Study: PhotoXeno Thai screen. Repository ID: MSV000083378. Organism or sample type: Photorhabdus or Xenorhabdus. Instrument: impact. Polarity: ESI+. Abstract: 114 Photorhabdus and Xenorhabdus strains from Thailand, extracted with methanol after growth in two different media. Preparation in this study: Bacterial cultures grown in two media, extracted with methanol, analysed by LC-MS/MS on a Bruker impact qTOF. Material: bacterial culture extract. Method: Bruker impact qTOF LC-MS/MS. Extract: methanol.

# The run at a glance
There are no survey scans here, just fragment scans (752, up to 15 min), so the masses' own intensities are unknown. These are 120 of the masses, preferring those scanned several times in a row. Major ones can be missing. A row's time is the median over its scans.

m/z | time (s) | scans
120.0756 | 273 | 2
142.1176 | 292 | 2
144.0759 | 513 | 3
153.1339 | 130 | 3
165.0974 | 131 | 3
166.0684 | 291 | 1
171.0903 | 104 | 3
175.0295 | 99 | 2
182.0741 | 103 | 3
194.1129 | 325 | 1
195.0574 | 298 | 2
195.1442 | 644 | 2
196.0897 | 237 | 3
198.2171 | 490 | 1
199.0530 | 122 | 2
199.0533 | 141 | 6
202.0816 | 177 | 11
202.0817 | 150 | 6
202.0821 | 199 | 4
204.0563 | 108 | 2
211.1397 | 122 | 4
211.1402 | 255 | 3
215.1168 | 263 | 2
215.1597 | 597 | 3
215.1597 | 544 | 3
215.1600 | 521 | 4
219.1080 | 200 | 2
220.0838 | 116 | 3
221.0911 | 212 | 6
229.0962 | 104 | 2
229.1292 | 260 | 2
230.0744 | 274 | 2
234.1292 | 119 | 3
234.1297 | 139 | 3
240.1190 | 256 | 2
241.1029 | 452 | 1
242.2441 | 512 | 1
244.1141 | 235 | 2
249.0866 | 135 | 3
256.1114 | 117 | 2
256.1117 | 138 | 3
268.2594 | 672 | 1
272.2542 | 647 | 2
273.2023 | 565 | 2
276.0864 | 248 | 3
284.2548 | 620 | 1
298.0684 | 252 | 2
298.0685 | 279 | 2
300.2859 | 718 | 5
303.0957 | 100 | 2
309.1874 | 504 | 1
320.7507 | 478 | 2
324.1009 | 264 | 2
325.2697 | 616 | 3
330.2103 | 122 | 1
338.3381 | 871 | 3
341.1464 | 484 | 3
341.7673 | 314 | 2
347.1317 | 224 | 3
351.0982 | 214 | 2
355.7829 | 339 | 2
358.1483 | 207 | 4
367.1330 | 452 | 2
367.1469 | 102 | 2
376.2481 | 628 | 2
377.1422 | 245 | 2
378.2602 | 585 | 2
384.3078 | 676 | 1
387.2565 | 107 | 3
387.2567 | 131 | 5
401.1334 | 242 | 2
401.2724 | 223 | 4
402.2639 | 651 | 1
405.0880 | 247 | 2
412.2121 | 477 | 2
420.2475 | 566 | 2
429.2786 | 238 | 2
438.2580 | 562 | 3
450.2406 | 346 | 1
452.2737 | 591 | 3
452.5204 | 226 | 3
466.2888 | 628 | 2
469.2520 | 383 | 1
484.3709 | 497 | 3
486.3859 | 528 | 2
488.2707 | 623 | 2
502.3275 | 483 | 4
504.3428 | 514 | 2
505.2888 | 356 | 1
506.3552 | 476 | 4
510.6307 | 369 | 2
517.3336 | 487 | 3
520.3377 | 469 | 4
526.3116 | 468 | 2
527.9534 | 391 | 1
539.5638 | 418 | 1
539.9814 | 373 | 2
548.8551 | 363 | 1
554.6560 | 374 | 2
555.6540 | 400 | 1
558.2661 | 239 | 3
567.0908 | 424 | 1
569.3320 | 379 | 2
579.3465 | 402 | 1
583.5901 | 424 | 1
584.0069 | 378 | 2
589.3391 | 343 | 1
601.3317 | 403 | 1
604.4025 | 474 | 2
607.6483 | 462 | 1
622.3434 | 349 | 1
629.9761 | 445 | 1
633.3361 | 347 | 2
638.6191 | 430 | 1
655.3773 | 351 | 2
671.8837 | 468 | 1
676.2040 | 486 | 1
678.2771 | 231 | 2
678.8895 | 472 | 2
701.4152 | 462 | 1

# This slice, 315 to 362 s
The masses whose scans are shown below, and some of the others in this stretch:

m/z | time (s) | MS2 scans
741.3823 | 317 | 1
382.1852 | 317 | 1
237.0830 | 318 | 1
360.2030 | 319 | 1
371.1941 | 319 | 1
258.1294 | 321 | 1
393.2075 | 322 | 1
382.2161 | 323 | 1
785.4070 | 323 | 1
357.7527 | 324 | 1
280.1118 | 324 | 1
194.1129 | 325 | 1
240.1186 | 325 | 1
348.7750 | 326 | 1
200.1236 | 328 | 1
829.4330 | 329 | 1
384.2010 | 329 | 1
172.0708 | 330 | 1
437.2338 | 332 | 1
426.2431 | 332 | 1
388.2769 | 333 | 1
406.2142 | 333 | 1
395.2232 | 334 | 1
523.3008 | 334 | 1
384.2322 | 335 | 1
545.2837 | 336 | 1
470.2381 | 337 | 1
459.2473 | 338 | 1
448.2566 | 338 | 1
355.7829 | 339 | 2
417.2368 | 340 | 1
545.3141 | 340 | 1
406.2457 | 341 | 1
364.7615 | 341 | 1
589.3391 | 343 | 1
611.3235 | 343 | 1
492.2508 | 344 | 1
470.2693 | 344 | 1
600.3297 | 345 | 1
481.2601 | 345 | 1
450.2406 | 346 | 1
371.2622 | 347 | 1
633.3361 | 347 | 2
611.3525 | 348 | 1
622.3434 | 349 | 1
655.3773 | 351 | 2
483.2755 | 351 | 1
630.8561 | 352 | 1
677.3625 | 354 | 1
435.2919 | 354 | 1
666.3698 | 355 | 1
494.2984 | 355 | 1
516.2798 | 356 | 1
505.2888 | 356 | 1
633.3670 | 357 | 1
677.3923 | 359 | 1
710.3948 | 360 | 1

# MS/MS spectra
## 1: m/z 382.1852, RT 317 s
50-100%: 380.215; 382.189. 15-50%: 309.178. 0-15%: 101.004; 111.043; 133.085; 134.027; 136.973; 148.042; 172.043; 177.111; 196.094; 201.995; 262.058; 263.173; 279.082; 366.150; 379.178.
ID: Ion formula probably C19H28NO7+. This scan alone may not settle the call.

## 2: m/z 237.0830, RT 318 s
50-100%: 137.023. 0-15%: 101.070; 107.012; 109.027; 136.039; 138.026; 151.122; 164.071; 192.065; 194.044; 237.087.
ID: [M+H]+ of C11H12N2O4; best candidate, uncertain: CC1OC(c2cccc(O)c2O)=NC1C(N)=O.
Candidates for C11H12N2O4 [M+H]+, with the chance of each:
  CC1OC(c2cccc(O)c2O)=NC1C(N)=O (69%)
  not listed (31%)
Annotated peaks:
  109.027 C6H5O2+
  137.023 C7H5O3+
  164.071 C9H10NO2+ (C2H3NO2 lost)
  192.065 C10H10NO3+ (CH3NO lost)
  237.087 C11H13N2O4+ precursor

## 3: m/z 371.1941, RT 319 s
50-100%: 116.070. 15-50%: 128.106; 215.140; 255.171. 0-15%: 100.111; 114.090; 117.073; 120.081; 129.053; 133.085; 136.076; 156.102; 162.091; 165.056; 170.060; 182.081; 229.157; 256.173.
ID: Ion formula probably C21H27N2O4+.
Annotated peaks:
  100.111 C6H14N+
  114.090 C6H12NO+
  116.070 C5H10NO2+
  120.081 C8H10N+
  128.106 C7H14NO+
  129.053 C6H9O3+
  136.076 C8H10NO+
  156.102 C8H14NO2+
  162.091 C10H12NO+
  170.060 C11H8NO+
  182.081 C9H12NO3+
  229.157 C16H21O+

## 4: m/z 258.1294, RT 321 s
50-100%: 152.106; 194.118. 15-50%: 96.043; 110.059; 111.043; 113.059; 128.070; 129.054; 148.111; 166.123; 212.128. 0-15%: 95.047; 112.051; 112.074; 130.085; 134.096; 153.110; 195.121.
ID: Likely formula C12H19NO5 ([M+H]+, ion C12H20NO5+).
Annotated peaks:
  95.047 C6H7O+
  96.043 C5H6NO+
  110.059 C6H8NO+
  111.043 C6H7O2+
  112.074 C6H10NO+
  113.059 C6H9O2+
  128.070 C6H10NO2+
  129.054 C6H9O3+
  130.085 C6H12NO2+
  134.096 C9H12N+
  148.111 C10H14N+
  152.106 C9H14NO+
  166.123 C10H16NO+ (C2H4O4 lost)
  194.118 C11H16NO2+ (CH2O2 + H2O lost)
  212.128 C11H18NO3+ (CH2O2 lost)

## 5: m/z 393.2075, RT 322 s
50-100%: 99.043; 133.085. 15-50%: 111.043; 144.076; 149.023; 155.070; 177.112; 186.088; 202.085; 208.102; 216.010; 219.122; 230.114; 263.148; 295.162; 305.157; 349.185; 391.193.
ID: No confident formula. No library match.

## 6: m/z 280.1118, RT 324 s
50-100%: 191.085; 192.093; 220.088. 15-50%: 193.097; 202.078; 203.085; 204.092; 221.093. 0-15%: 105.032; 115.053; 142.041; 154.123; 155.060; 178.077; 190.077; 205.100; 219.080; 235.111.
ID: Appears at about the same time as scan 4, and together they fit one molecule, C12H19NO5, as [M+H]+ there and [M+Na]+ here. The ion is then C12H19NNaO5+.

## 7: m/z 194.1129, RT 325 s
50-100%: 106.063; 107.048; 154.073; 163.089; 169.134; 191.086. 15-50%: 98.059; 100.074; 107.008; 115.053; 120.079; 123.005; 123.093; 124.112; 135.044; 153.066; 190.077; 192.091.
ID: No confident formula. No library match.

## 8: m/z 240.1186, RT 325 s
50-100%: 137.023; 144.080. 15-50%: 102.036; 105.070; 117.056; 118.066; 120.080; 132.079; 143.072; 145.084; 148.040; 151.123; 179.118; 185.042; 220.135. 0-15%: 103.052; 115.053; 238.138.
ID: Fragments with one fitting formula: 151.123 C9H15N2+. No confident formula. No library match.

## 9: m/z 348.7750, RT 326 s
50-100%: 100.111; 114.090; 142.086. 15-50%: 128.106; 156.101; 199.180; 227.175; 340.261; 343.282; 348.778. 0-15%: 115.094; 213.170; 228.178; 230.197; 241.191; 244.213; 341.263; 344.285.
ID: Fragments with one fitting formula: 100.111 C6H14N+. No confident formula. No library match.

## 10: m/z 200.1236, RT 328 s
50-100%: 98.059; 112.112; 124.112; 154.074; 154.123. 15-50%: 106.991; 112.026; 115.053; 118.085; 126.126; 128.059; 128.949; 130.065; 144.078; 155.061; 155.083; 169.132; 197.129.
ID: Fragments with one fitting formula: 124.112 C8H14N+, 118.085 C5H12NO2+. No confident formula. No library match.

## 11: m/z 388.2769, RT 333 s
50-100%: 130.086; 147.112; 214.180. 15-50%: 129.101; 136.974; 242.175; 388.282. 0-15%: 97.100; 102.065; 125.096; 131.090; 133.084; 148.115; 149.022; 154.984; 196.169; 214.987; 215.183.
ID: Likely formula C19H37N3O5 ([M+H]+, ion C19H38N3O5+). This scan alone may not settle the call.
Candidates for C19H37N3O5 [M+H]+, with the chance of each:
  CCCCCC(O)CC(=O)NC(C(=O)NC(CCCCN)C(=O)O)C(C)C (in silico) (14%)
  not listed (86%)
Annotated peaks:
  97.100 C7H13+
  102.065 C3H8N3O+
  125.096 C8H13O+
  129.101 C6H13N2O+
  130.086 C6H12NO2+
  147.112 C6H15N2O2+
  149.022 C8H5O3+
  196.169 C12H22NO+
  214.180 C12H24NO2+
  242.175 C13H24NO3+
  388.282 C19H38N3O5+ precursor

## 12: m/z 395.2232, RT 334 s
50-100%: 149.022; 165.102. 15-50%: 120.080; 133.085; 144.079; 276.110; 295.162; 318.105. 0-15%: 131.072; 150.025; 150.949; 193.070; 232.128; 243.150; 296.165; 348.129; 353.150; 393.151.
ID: No confident formula. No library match.

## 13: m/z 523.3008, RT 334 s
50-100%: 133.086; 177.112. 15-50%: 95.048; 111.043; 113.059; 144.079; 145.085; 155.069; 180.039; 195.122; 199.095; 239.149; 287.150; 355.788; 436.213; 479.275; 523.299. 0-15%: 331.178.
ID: No confident formula. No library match.

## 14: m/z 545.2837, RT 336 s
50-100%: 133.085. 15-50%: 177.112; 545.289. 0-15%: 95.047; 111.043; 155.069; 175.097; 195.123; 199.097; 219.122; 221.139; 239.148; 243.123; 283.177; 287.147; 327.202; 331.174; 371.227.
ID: Tentative formulas, best first: C27H46O9P+ 0.26. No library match.

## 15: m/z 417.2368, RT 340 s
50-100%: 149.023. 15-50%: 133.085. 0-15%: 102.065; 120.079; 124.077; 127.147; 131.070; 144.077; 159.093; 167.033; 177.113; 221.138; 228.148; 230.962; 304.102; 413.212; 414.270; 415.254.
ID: Likely formula C23H32N2O5 ([M+H]+, ion C23H33N2O5+). This scan alone may not settle the call.
Annotated peaks:
  127.147 C9H19+
  149.023 C8H5O3+
  167.033 C8H7O4+

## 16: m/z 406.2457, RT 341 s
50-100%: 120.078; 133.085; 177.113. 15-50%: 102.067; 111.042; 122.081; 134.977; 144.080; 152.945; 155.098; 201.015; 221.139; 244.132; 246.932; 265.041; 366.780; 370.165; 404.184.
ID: No confident formula. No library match.

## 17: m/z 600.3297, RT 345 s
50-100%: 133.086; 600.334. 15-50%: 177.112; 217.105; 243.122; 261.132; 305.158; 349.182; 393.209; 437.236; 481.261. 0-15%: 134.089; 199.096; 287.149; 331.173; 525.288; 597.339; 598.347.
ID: Tentative formulas, best first: C37H46NO6+ 0.10. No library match.

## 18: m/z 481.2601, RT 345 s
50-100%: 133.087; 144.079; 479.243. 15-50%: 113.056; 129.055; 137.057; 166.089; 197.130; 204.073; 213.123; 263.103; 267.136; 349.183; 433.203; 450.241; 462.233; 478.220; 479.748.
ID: [M+Na]+ of C20H42O11; best candidate, uncertain: decaethylene glycol, OCCOCCOCCOCCOCCOCCOCCOCCOCCOCCO. This scan alone may not settle the call.
Candidates for C20H42O11 [M+Na]+, with the chance of each:
  decaethylene glycol, OCCOCCOCCOCCOCCOCCOCCOCCOCCOCCO (64%)
  not listed (36%)
Annotated peaks:
  113.056 C4H10NaO2+
  129.055 C6H9O3+
  349.183 C14H30NaO8+

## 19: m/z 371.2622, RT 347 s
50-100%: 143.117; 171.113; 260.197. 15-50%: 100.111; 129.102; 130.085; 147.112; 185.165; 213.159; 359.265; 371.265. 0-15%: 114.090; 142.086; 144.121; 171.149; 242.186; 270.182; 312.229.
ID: Ion formula probably C23H35N2O2+. This scan alone may not settle the call.
Annotated peaks:
  100.111 C6H14N+
  114.090 C6H12NO+
  129.102 C6H13N2O+
  130.085 C6H12NO2+
  142.086 C7H12NO2+
  143.117 C7H15N2O+
  147.112 C6H15N2O2+
  171.113 C8H15N2O2+
  171.149 C9H19N2O+
  185.165 C10H21N2O+
  213.159 C11H21N2O2+
  242.186 C17H24N+
  260.197 C17H26NO+
  270.182 C18H24NO+
  312.229 C21H30NO+ (C2H5NO lost)
  371.265 C23H35N2O2+ precursor

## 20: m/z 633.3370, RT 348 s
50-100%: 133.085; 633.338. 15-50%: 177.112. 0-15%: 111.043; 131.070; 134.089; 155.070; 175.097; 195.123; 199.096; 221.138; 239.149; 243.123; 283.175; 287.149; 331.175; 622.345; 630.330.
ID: Tentative formulas, best first: C38H49O8+ 0.13. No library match.

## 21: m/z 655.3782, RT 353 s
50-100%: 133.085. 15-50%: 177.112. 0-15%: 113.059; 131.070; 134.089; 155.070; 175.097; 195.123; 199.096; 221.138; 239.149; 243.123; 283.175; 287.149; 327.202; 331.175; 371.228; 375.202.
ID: Tentative formulas, best first: C38H55O9+ 0.26. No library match.

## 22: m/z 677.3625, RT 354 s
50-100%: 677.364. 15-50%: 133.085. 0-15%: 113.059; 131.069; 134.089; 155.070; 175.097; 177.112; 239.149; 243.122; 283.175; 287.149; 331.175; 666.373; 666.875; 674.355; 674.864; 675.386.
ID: Tentative formulas, best first: C40H53O9+ 0.10. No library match.

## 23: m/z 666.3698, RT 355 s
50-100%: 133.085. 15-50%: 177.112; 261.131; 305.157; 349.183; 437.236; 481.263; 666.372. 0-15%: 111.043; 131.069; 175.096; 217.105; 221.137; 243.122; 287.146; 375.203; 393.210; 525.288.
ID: Tentative formulas, best first: C31H56NO14+ 0.09. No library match.

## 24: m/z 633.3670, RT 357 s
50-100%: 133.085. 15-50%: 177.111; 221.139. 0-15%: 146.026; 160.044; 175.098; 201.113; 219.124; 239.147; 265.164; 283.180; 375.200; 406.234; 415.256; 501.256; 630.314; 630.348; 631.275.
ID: Ion formula probably C28H57O15+. This scan alone may not settle the call.
Candidates for C28H56O15 [M+H]+, with the chance of each:
  COC(=O)CCOCCOCCOCCOCCOCCOCCOCCOCCOCCOCCOCCOCCO (27%)
  CC(=O)OCCOCCOCCOCCOCCOCCOCCOCCOCCOCCOCCOCCOCCO (7%)
  not listed (66%)
Annotated peaks:
  201.113 C10H17O4+
  239.147 C10H23O6+
  265.164 C12H25O6+
  415.256 C18H39O10+
  501.256 C21H41O13+

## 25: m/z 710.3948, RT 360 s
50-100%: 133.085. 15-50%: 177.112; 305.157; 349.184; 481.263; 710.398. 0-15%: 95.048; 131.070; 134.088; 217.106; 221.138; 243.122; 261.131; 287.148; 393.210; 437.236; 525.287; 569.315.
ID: Tentative formulas, best first: C33H60NO15+ 0.16. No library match.

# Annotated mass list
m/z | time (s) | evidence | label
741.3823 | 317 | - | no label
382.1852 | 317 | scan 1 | tentatively C19H28NO7+
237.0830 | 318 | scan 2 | tentatively CC1OC(c2cccc(O)c2O)=NC1C(N)=O, C11H12N2O4 [M+H]+
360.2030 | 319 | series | probably a PEG-type polymer or detergent, in a series with steps of C2H4O
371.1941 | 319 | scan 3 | tentatively C21H27N2O4+
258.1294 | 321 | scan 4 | probably C12H19NO5 [M+H]+
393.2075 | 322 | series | probably a PEG-type polymer or detergent, in a series with steps of C2H4O
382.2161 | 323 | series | probably a PEG-type polymer or detergent, in a series with steps of C2H4O
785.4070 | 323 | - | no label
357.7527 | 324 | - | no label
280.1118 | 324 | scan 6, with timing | probably [M+Na]+ of the molecule that gives 258.1294 (C12H19NO5)
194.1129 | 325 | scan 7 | no label
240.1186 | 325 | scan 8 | no label
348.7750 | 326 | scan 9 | no label
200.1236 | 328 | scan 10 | no label
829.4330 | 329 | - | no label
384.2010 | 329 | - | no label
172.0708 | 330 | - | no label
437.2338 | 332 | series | probably a PEG-type polymer or detergent, in a series with steps of C2H4O
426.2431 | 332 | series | probably a PEG-type polymer or detergent, in a series with steps of C2H4O
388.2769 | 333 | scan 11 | probably C19H37N3O5 [M+H]+
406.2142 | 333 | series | probably a PEG-type polymer or detergent, in a series with steps of C2H4O
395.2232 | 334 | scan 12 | no label
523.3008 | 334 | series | probably a PEG-type polymer or detergent, in a series with steps of C2H4O
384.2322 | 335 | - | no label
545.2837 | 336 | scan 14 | no label
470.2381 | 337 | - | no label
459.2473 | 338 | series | probably a PEG-type polymer or detergent, in a series with steps of C2H4O
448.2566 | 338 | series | probably a PEG-type polymer or detergent, in a series with steps of C2H4O
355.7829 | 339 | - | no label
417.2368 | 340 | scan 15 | probably C23H32N2O5 [M+H]+
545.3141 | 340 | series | probably a PEG-type polymer or detergent, in a series with steps of C2H4O
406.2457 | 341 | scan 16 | no label
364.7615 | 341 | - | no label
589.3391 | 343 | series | probably a PEG-type polymer or detergent, in a series with steps of C2H4O
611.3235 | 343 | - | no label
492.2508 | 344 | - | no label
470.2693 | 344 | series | probably a PEG-type polymer or detergent, in a series with steps of C2H4O
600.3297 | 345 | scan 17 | no label
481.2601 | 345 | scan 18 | tentatively decaethylene glycol, C20H42O11 [M+Na]+, usually a lab contaminant
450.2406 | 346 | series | probably a PEG-type polymer or detergent, in a series with steps of C2H4O
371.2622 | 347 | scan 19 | tentatively C23H35N2O2+
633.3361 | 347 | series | probably a PEG-type polymer or detergent, in a series with steps of C2H4O
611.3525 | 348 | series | probably a PEG-type polymer or detergent, in a series with steps of C2H4O
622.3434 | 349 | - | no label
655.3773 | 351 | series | probably a PEG-type polymer or detergent, in a series with steps of C2H4O
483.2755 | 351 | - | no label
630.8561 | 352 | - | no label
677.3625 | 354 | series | probably a PEG-type polymer or detergent, in a series with steps of C2H4O
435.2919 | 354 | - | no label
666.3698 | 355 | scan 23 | no label
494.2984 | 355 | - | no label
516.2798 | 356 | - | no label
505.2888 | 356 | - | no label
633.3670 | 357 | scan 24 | tentatively C28H57O15+, in a PEG-type series, so probably a contaminant
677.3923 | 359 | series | probably a PEG-type polymer or detergent, in a series with steps of C2H4O
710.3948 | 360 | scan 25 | no label

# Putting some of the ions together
- At 321 s, 2 masses probably come from one molecule, C12H19NO5: 258.1294 [M+H]+ and 280.1118 [M+Na]+.